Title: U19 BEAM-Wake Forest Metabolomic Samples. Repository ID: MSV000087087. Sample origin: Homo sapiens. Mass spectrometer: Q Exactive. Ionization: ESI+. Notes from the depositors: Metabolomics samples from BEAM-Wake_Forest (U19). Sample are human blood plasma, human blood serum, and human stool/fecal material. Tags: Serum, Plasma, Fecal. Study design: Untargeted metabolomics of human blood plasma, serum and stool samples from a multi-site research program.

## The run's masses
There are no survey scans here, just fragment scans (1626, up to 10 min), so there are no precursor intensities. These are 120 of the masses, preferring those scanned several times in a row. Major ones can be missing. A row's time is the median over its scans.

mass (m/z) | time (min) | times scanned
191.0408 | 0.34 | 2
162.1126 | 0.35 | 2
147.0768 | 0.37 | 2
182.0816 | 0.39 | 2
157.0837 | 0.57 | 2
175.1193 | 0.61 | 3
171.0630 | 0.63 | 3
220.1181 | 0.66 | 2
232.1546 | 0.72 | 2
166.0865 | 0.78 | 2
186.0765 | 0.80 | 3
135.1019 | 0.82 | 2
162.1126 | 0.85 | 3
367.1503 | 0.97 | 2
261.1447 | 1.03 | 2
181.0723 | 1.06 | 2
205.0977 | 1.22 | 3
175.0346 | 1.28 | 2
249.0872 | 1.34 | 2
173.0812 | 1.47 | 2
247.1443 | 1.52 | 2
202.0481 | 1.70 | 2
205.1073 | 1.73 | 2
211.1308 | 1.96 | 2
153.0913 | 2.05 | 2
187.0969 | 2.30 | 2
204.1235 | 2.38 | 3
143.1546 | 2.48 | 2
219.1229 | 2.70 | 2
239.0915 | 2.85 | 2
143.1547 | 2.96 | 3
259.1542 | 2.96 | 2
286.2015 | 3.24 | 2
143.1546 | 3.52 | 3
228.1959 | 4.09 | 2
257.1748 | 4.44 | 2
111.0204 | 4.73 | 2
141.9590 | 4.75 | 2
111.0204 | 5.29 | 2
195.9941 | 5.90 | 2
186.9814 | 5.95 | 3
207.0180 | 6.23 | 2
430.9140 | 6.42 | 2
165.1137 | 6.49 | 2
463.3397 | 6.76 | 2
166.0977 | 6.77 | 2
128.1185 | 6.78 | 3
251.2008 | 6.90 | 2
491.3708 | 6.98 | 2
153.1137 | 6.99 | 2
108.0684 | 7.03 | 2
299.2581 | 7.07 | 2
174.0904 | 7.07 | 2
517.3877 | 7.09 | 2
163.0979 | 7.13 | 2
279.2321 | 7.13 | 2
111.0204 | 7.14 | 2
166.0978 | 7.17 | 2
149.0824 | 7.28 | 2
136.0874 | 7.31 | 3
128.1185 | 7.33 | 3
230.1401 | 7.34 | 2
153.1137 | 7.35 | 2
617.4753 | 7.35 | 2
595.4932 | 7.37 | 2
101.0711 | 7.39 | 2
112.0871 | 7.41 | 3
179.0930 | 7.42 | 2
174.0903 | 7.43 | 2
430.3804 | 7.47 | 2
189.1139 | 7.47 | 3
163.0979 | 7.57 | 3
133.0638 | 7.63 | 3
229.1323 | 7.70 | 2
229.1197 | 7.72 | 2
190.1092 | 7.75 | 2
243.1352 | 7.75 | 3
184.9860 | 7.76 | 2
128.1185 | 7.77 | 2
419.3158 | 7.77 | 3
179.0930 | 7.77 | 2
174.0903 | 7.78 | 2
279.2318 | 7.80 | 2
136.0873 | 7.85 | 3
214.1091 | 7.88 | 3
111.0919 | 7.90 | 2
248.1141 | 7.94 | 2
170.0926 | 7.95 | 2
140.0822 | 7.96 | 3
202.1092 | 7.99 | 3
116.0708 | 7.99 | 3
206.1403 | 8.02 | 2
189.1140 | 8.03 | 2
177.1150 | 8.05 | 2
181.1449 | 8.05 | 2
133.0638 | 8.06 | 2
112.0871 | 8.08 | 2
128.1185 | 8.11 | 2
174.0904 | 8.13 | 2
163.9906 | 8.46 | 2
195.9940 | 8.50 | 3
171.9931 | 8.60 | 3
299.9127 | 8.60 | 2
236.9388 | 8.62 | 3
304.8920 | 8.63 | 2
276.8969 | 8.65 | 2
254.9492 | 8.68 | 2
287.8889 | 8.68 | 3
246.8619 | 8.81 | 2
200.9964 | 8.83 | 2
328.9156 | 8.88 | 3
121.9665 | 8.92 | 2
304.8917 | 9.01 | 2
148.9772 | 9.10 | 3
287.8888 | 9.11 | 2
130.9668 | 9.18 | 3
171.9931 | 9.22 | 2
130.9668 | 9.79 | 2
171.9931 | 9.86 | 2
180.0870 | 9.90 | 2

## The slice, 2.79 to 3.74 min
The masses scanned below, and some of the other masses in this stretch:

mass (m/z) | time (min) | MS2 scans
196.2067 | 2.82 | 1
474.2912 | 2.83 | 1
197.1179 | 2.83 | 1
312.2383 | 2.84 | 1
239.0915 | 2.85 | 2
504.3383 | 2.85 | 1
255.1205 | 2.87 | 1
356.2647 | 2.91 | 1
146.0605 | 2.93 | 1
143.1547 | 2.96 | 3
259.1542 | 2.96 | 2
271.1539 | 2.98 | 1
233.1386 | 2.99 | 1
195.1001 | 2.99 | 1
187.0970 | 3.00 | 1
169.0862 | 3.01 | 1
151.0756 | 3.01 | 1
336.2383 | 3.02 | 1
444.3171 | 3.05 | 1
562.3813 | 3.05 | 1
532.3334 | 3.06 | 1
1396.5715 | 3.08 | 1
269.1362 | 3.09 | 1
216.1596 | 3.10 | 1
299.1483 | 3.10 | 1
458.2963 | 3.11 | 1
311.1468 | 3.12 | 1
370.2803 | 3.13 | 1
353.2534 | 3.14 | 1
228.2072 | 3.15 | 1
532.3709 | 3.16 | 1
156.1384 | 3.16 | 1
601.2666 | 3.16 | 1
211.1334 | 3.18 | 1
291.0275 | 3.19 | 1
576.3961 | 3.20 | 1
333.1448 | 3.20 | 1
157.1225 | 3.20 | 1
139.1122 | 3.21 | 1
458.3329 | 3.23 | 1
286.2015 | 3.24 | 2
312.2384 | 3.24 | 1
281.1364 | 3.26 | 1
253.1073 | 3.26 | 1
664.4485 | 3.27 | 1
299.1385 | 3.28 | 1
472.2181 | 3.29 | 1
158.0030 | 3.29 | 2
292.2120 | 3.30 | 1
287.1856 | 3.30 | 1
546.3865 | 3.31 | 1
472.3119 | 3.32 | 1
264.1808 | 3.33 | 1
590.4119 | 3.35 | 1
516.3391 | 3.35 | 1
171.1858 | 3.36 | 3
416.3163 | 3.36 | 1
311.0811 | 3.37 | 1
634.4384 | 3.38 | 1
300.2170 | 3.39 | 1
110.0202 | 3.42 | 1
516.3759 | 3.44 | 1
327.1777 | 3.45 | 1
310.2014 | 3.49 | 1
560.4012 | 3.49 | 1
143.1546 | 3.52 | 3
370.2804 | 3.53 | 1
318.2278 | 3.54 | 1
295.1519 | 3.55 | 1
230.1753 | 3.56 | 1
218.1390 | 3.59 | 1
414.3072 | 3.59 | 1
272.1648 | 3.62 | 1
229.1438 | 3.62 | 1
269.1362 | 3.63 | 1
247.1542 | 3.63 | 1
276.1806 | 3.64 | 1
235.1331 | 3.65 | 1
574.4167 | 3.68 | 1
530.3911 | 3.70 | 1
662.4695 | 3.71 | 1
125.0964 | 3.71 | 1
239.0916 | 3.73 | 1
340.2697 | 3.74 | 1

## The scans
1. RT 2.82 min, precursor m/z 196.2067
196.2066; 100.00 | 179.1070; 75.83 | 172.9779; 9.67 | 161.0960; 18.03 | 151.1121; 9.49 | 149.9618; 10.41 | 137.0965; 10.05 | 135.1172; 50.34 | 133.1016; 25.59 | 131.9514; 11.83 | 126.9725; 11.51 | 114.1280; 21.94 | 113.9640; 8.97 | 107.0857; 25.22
Ion formula probably C13H26N+. This scan alone may not settle the call. Much of the strong signal is not assigned to this ion.

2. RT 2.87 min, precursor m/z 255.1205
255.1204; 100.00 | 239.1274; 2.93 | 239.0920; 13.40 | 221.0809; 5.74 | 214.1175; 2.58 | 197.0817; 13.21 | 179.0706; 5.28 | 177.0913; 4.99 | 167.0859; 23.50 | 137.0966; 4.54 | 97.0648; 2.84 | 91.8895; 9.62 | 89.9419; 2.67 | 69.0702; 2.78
Ion formula C11H20NaO5+; adduct and structure open. Another ion of the same compound would help confirm this.

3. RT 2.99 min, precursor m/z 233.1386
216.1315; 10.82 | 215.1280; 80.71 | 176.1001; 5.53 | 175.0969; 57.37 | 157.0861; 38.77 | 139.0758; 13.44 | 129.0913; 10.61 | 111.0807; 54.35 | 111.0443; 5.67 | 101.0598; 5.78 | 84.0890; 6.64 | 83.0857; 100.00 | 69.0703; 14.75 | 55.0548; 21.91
Mass differences fit H2O to 215.1280. Tentatively 8-(3-hydroxypropoxy)-8-oxooctanoic acid, O=C(O)CCCCCCC(=O)OCCCO or a related isomer (C11H20O5, [M+H]+).
Structure candidates for C11H20O5 [M+H]+, most likely first:
8-(3-hydroxypropoxy)-8-oxooctanoic acid, O=C(O)CCCCCCC(=O)OCCCO (0.38)
CC(O)COC(=O)CCCCCCC(=O)O (in silico) (0.04)
not listed (0.58)

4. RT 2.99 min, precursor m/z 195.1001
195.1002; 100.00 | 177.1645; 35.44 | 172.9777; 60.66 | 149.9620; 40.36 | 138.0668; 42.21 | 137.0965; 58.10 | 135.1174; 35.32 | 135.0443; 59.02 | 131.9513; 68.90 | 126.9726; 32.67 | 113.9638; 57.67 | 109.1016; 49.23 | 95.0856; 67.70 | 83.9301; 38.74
Ion formula probably C9H16NaO3+. Another ion of the same compound would help confirm this.

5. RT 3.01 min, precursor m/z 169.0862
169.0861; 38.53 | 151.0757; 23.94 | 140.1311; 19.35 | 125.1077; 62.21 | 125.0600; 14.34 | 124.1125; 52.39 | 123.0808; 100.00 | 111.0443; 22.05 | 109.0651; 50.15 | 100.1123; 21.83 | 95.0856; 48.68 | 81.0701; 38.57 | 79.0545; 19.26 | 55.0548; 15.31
Mass differences fit H2O to 151.0757, CH2O2 to 123.0808, C2H4O2 to 109.0651, C2H2O3 to 95.0856. C9H13O3+; most likely C9H12O3 as [M+H]+. No structure assigned.

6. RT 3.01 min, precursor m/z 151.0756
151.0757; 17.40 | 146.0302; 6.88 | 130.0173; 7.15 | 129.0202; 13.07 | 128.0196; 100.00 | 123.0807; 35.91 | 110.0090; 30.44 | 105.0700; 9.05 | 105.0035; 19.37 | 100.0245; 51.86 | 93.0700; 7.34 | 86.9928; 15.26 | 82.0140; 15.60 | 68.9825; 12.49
Mass differences fit CO to 123.0807. Ion formula C9H11O2+; adduct and structure open. Another ion of the same compound would help confirm this. Much of the strong signal is not assigned to this ion.

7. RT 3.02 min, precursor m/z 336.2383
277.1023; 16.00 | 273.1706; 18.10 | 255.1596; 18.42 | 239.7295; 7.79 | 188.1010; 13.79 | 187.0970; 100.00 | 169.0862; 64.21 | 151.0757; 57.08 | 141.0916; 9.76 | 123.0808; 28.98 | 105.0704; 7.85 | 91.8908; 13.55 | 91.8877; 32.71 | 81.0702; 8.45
Ion formula probably C16H34NO6+. Another ion of the same compound would help confirm this.

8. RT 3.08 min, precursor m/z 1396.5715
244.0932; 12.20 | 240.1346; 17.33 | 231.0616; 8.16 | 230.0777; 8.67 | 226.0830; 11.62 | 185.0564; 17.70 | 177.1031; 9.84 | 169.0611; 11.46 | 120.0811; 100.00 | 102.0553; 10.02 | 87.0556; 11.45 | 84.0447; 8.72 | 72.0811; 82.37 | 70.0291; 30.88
Small ions: 169.0611 C7H9N2O3+, 120.0811 C8H10N+, 87.0556 C3H7N2O+, 72.0811 C4H10N+, 70.0291 C3H4NO+. No formula scored well. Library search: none.

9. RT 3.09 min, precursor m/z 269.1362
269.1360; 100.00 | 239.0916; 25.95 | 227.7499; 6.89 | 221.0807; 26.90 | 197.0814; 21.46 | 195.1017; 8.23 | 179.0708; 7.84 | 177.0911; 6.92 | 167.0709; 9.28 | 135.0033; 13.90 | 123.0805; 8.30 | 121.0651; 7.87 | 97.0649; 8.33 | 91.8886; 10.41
Ion formula probably C12H22NaO5+. Another ion of the same compound would help confirm this.

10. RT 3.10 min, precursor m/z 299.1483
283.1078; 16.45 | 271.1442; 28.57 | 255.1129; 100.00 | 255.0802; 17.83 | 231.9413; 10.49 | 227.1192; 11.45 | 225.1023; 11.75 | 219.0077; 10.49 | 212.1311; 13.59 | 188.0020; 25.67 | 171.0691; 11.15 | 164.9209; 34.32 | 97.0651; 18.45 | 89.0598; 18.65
Small ions: 97.0651 C6H9O+, 89.0598 C4H9O2+. No formula scored well. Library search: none.

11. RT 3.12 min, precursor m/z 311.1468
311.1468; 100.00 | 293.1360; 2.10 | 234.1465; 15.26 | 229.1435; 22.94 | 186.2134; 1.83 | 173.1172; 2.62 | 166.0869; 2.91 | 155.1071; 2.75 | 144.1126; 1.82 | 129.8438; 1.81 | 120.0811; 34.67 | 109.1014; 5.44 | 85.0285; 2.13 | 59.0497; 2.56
Small ions: 173.1172 C9H17O3+, 166.0869 C9H12NO2+, 155.1071 C9H15O2+, 120.0811 C8H10N+, 109.1014 C8H13+. No formula scored well. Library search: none.

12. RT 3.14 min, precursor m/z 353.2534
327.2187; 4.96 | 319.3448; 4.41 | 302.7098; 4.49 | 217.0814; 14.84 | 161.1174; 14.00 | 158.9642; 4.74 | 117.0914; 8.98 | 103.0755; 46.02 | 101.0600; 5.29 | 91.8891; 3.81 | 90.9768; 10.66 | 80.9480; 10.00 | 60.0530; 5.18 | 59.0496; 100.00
C17H37O7+; most likely C17H36O7 as [M+H]+. No structure assigned.

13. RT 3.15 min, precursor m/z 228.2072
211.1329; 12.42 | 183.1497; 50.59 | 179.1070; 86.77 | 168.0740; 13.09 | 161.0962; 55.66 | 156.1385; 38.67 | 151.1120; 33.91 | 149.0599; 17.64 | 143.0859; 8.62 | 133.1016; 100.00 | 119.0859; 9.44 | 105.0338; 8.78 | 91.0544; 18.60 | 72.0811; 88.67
Mass differences fit C2H7N to 183.1497. Ion formula probably C12H26N3O+. This scan alone may not settle the call. Much of the strong signal is not assigned to this ion.

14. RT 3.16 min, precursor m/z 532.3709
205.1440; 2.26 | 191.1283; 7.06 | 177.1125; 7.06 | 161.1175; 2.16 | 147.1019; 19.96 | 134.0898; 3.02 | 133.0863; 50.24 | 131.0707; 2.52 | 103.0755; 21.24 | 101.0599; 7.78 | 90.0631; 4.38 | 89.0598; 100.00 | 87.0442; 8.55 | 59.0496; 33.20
C24H54NO11+; most likely C24H50O11 as [M+NH4]+. No structure assigned.
Structure candidates for C24H50O11 [M+NH4]+, most likely first:
COCCOCCOCCOCCOCCOCCOCCOCCOCCOCCOC(C)C (0.17)
not listed (0.83)

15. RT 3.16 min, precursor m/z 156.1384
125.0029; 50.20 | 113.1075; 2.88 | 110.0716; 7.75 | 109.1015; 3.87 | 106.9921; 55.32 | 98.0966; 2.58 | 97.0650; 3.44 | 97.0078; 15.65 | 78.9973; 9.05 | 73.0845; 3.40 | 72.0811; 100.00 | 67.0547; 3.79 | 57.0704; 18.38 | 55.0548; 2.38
C9H18NO+; most likely C9H17NO as [M+H]+. No structure assigned. Much of the strong signal is not assigned to this ion.

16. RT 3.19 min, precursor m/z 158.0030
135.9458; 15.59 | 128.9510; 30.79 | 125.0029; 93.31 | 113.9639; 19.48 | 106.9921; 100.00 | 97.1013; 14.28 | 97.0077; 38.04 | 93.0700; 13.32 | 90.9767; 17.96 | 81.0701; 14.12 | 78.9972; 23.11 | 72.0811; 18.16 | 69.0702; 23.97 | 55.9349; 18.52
No formula scored well. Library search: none.

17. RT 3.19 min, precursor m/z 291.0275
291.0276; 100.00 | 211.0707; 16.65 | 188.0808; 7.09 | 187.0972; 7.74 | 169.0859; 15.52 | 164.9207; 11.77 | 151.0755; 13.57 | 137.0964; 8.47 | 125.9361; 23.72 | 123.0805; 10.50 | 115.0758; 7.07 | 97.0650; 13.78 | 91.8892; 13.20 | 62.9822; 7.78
Mass differences fit SO3 to 211.0707. Small ions: 123.0805 C8H11O+, 115.0758 C6H11O2+, 97.0650 C6H9O+. No formula scored well. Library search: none.

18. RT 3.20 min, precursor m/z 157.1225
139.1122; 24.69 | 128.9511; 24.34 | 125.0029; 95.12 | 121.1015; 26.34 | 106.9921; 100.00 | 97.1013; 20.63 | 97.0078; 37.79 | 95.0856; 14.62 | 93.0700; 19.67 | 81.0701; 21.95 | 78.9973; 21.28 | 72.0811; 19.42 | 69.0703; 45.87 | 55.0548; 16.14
Mass differences fit H2O to 139.1122, 2 H2O to 121.1015, C2H4O2 to 97.1013. C9H17O2+; most likely C9H16O2 as [M+H]+. No structure assigned. Much of the strong signal is not assigned to this ion.

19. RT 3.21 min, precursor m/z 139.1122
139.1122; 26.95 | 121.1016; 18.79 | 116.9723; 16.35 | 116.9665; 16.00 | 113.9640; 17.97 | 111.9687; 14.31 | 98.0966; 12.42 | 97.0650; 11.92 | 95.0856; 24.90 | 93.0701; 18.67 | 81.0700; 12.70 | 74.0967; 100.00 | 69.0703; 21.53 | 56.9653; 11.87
Comes out with scan 18, and together they fit one molecule, C9H16O2, as [M+H]+ there and [M+H-H2O]+ here. From this scan alone: Mass differences fit H2O to 121.1016, C3H6 to 97.0650, C2H6O to 93.0701. Small ions: 121.1016 C9H13+, 95.0856 C7H11+, 93.0701 C7H9+, 81.0700 C6H9+, 69.0703 C5H9+. No formula scored well. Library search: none.

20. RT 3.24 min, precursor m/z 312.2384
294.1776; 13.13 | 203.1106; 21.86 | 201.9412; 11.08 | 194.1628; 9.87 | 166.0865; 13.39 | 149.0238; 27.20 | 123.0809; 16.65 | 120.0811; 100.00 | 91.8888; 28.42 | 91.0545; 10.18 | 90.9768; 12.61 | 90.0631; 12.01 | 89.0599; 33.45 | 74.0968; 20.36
Ion formula C14H34NO6+; adduct and structure open. This scan alone may not settle the call.

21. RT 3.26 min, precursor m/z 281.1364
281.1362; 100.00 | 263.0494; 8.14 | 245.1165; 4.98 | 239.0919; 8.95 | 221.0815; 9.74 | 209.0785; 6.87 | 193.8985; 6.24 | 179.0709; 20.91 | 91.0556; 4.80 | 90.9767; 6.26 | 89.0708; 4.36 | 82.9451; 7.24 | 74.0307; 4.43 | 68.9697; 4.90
Mass differences fit 2 H2O to 245.1165. Ion formula probably C13H22NaO5+. Another ion of the same compound would help confirm this.

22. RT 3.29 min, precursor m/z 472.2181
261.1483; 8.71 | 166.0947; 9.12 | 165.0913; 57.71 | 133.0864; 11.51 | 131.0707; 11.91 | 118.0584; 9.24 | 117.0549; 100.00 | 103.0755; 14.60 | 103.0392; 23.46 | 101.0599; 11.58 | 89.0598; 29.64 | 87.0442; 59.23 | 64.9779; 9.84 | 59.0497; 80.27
[M+NH4]+ of C22H30O10; probably alpha-CEHC glucuronide, Cc1c(C)c2c(c(C)c1OC1OC(C(=O)O)C(O)C(O)C1O)CCC(C)(CCC(=O)O)O2 or a near isomer. This scan alone may not settle the call.
Structure candidates for C22H30O10 [M+NH4]+, most likely first:
alpha-CEHC glucuronide, Cc1c(C)c2c(c(C)c1OC1OC(C(=O)O)C(O)C(O)C1O)CCC(C)(CCC(=O)O)O2 (0.33)
not listed (0.67)

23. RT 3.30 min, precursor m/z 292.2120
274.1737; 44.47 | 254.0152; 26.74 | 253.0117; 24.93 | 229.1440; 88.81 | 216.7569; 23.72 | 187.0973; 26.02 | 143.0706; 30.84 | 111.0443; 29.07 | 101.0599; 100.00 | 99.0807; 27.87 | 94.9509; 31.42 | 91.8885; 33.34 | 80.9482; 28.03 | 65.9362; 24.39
Ion formula probably C14H30NO5+.

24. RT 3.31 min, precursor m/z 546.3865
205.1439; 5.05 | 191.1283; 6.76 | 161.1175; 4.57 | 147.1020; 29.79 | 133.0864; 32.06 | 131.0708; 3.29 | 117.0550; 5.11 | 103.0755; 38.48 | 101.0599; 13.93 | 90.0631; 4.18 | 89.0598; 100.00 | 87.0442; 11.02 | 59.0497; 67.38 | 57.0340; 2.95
Ion formula probably C25H56NO11+.
Structure candidates for C25H52O11 [M+NH4]+, most likely first:
CCCCOCCOCCOCCOCCOCCOCCOCCOCCOCCOCCOC (0.24)
not listed (0.76)

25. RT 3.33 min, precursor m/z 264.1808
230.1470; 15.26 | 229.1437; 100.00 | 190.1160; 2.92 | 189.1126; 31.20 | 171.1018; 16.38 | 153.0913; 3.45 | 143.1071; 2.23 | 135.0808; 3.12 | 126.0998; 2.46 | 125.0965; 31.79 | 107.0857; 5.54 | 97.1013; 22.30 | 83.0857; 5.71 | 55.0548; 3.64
Mass differences fit H2O + NH3 to 229.1437. Tentatively 9-(3-hydroxypropoxy)-9-oxononanoic acid, O=C(O)CCCCCCCC(=O)OCCCO or a related isomer (C12H22O5, [M+NH4]+).
Structure candidates for C12H22O5 [M+NH4]+, most likely first:
9-(3-hydroxypropoxy)-9-oxononanoic acid, O=C(O)CCCCCCCC(=O)OCCCO (0.31)
9-(2-hydroxypropoxy)-9-oxononanoic acid, CC(O)COC(=O)CCCCCCCC(=O)O (0.19)
not listed (0.50)

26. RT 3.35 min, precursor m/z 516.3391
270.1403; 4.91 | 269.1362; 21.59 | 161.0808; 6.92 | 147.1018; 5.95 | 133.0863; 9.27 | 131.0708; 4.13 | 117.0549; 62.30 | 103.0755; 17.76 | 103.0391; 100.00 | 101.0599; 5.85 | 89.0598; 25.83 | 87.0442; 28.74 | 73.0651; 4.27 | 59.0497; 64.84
C23H50NO11+; most likely C23H46O11 as [M+NH4]+. No structure assigned.
Structure candidates for C23H46O11 [M+NH4]+, most likely first:
COCCOCCOCCOCCOCCOCCOCCOCCOCC(=O)OC(C)(C)C (0.33)
CCCCOCCOCCOCCOCCOCCOCCOCCOCCOCC(=O)OC (0.13)
not listed (0.54)

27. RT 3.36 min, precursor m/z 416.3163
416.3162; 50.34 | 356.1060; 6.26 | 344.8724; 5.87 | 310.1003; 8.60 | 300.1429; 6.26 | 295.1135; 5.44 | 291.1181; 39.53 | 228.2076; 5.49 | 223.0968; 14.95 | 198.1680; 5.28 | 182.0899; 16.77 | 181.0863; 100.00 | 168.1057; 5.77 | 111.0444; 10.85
Ion formula probably C26H42NO3+.

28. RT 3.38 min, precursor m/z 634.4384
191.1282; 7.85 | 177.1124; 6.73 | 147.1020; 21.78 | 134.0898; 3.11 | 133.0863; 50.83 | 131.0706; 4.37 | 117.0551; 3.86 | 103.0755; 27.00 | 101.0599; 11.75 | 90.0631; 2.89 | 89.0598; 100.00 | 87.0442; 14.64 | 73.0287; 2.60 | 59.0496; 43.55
C29H64NO13+; most likely C29H60O13 as [M+NH4]+. No structure assigned. Likely class: Organooxygen compounds.
Structure candidates for C29H60O13 [M+NH4]+, most likely first:
CCCCOCCOCCOCCOCCOCCOCCOCCOCCOCCOCCOCCOCCOC (0.14)
not listed (0.86)

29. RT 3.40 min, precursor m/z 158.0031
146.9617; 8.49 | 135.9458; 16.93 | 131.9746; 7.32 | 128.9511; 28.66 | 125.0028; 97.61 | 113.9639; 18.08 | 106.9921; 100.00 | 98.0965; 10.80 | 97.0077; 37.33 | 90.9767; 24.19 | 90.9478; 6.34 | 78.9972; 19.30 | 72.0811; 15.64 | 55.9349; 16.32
Reads as inorganic or metal-containing ion. This scan alone may not settle the call.

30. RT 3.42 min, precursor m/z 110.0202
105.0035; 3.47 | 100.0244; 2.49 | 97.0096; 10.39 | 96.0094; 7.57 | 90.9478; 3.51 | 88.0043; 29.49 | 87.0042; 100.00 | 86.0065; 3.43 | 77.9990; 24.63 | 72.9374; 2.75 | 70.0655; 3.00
Reads as inorganic or metal-containing ion.

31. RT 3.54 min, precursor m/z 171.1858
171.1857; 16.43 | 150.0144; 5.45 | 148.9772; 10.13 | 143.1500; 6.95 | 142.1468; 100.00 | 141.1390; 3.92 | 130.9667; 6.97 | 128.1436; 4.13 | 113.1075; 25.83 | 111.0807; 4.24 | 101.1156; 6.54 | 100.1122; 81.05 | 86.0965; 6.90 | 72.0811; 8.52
C10H23N2+; most likely C10H22N2 as [M+H]+. No structure assigned.
Structure candidates for C10H22N2 [M+H]+, most likely first:
N,N,N',N'-tetraethylethene-1,2-diamine, CCN(C=CN(CC)CC)CC (0.17)
not listed (0.83)

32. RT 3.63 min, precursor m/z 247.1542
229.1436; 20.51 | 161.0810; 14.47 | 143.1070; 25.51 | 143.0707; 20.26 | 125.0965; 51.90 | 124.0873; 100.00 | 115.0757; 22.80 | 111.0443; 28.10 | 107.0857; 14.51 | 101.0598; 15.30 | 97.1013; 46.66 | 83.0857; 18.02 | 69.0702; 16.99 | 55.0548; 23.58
Mass differences fit H2O to 229.1436. C12H23O5+; most likely C12H22O5 as [M+H]+. No structure assigned.
Structure candidates for C12H22O5 [M+H]+, most likely first:
9-(3-hydroxypropoxy)-9-oxononanoic acid, O=C(O)CCCCCCCC(=O)OCCCO (0.18)
7-(5-hydroxypentoxy)-7-oxoheptanoic acid, O=C(O)CCCCCC(=O)OCCCCCO (0.06)
9-(2-methoxyethoxy)-9-oxononanoic acid, COCCOC(=O)CCCCCCCC(=O)O (0.06)
not listed (0.70)

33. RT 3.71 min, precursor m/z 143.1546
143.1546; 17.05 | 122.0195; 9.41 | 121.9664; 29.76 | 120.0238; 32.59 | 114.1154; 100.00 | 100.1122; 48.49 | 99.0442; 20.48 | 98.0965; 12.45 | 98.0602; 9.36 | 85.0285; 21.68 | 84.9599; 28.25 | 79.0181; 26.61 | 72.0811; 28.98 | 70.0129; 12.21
Mass differences fit C2H7N to 98.0965. C8H19N2+; most likely C8H18N2 as [M+H]+. No structure assigned.

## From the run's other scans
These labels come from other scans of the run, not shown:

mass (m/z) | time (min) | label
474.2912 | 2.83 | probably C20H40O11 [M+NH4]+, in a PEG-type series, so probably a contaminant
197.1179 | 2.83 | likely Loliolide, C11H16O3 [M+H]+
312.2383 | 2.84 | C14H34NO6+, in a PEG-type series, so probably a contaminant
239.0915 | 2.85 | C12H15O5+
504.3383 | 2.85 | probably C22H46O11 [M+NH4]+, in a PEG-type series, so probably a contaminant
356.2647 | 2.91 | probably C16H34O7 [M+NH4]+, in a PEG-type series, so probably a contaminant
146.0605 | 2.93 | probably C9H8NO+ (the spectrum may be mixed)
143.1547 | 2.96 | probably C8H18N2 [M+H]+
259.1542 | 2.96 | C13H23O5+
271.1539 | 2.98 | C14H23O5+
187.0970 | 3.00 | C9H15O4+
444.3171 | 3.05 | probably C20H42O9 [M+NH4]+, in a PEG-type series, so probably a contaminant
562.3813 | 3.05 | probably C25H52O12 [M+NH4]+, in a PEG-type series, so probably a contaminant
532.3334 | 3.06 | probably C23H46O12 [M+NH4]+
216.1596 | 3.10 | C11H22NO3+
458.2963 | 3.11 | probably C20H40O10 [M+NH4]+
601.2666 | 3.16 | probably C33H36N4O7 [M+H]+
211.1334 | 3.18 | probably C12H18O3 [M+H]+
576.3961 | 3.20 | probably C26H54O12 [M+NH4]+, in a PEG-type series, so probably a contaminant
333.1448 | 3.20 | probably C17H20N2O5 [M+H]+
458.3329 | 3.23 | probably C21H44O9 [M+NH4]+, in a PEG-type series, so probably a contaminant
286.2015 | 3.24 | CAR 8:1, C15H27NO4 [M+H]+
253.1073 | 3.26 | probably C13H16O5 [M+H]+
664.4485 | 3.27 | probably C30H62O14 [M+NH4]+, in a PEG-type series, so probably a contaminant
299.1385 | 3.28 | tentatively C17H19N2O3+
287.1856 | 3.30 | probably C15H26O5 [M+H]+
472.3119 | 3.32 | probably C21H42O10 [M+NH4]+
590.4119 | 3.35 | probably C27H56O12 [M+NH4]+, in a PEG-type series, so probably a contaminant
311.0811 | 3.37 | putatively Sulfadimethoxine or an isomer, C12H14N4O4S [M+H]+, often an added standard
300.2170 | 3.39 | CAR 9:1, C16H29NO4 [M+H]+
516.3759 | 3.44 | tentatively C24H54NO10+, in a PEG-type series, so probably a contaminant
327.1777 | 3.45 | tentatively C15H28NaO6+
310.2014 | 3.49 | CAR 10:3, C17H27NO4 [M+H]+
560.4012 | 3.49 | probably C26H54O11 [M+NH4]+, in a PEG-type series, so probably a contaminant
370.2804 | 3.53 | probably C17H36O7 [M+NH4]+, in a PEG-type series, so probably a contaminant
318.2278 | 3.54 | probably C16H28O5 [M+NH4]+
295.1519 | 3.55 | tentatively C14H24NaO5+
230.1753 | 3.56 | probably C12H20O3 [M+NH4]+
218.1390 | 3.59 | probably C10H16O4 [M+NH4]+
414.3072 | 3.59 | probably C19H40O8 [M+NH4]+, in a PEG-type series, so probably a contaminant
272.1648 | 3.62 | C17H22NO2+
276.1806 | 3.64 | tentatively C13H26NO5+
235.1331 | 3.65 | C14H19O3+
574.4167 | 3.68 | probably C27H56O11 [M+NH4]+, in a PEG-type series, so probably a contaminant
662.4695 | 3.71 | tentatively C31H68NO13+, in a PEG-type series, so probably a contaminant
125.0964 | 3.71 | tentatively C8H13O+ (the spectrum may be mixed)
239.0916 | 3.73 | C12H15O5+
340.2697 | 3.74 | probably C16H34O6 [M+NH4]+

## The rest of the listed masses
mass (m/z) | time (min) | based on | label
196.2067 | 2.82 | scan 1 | tentatively C13H26N+ (the spectrum may be mixed)
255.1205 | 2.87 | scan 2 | probably C11H20NaO5+
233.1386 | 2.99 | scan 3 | tentatively 8-(3-hydroxypropoxy)-8-oxooctanoic acid or an isomer, C11H20O5 [M+H]+
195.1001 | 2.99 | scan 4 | tentatively C9H16NaO3+
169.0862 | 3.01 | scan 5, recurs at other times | probably C9H12O3 [M+H]+ (perhaps background, or a peak's tail)
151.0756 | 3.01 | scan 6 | probably C9H11O2+ (the spectrum may be mixed)
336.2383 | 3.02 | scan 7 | tentatively C16H34NO6+
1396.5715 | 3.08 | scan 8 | unassigned
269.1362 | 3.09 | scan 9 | tentatively C12H22NaO5+
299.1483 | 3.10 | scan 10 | unassigned
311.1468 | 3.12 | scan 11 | unassigned
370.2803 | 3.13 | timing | probably [M+NH4]+ of the molecule that gives 353.2534 (C17H36O7)
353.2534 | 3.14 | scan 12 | probably C17H36O7 [M+H]+
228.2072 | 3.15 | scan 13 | tentatively C12H26N3O+ (the spectrum may be mixed)
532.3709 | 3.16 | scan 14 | probably C24H50O11 [M+NH4]+, in a PEG-type series, so probably a contaminant
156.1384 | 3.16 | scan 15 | probably C9H17NO [M+H]+ (the spectrum may be mixed)
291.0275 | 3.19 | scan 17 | unassigned
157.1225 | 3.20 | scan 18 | probably C9H16O2 [M+H]+ (the spectrum may be mixed)
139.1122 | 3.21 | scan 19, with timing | probably [M+H-H2O]+ of the molecule that gives 157.1225 (C9H16O2)
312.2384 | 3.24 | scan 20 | probably C14H34NO6+, in a PEG-type series, so probably a contaminant
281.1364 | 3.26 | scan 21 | tentatively C13H22NaO5+
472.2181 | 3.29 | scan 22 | likely alpha-CEHC glucuronide or an isomer, C22H30O10 [M+NH4]+
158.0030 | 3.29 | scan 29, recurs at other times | probably an inorganic or metal-containing ion (perhaps background, or a peak's tail)
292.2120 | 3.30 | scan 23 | tentatively C14H30NO5+
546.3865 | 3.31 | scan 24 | tentatively C25H56NO11+, in a PEG-type series, so probably a contaminant
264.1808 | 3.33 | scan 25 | tentatively 9-(3-hydroxypropoxy)-9-oxononanoic acid or an isomer, C12H22O5 [M+NH4]+, usually a lab contaminant
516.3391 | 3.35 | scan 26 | probably C23H46O11 [M+NH4]+
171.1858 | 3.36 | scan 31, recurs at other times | probably C10H22N2 [M+H]+ (perhaps background, or a peak's tail)
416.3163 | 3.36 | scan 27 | tentatively C26H42NO3+
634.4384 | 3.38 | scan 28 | probably C29H60O13 [M+NH4]+, in a PEG-type series, so probably a contaminant
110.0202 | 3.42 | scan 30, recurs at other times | probably an inorganic or metal-containing ion (perhaps background, or a peak's tail)
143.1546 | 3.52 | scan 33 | probably C8H18N2 [M+H]+
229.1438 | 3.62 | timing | probably [M+H-H2O]+ of the molecule that gives 247.1542 (C12H22O5)
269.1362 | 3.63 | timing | probably [M+Na]+ of the molecule that gives 247.1542 (C12H22O5)
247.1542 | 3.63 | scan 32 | probably C12H22O5 [M+H]+
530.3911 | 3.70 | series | probably a PEG-type polymer or detergent, in a series 44.026 Da apart in neutral mass

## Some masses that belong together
- At 3.14 min, 2 masses probably come from one molecule, C17H36O7: 353.2534 [M+H]+ and 370.2803 [M+NH4]+.
- At 3.20 min, 2 masses probably come from one molecule, C9H16O2: 157.1225 [M+H]+ and 139.1122 [M+H-H2O]+.
- At 3.63 min, 3 masses probably come from one molecule, C12H22O5: 247.1542 [M+H]+, 269.1362 [M+Na]+ and 229.1438 [M+H-H2O]+.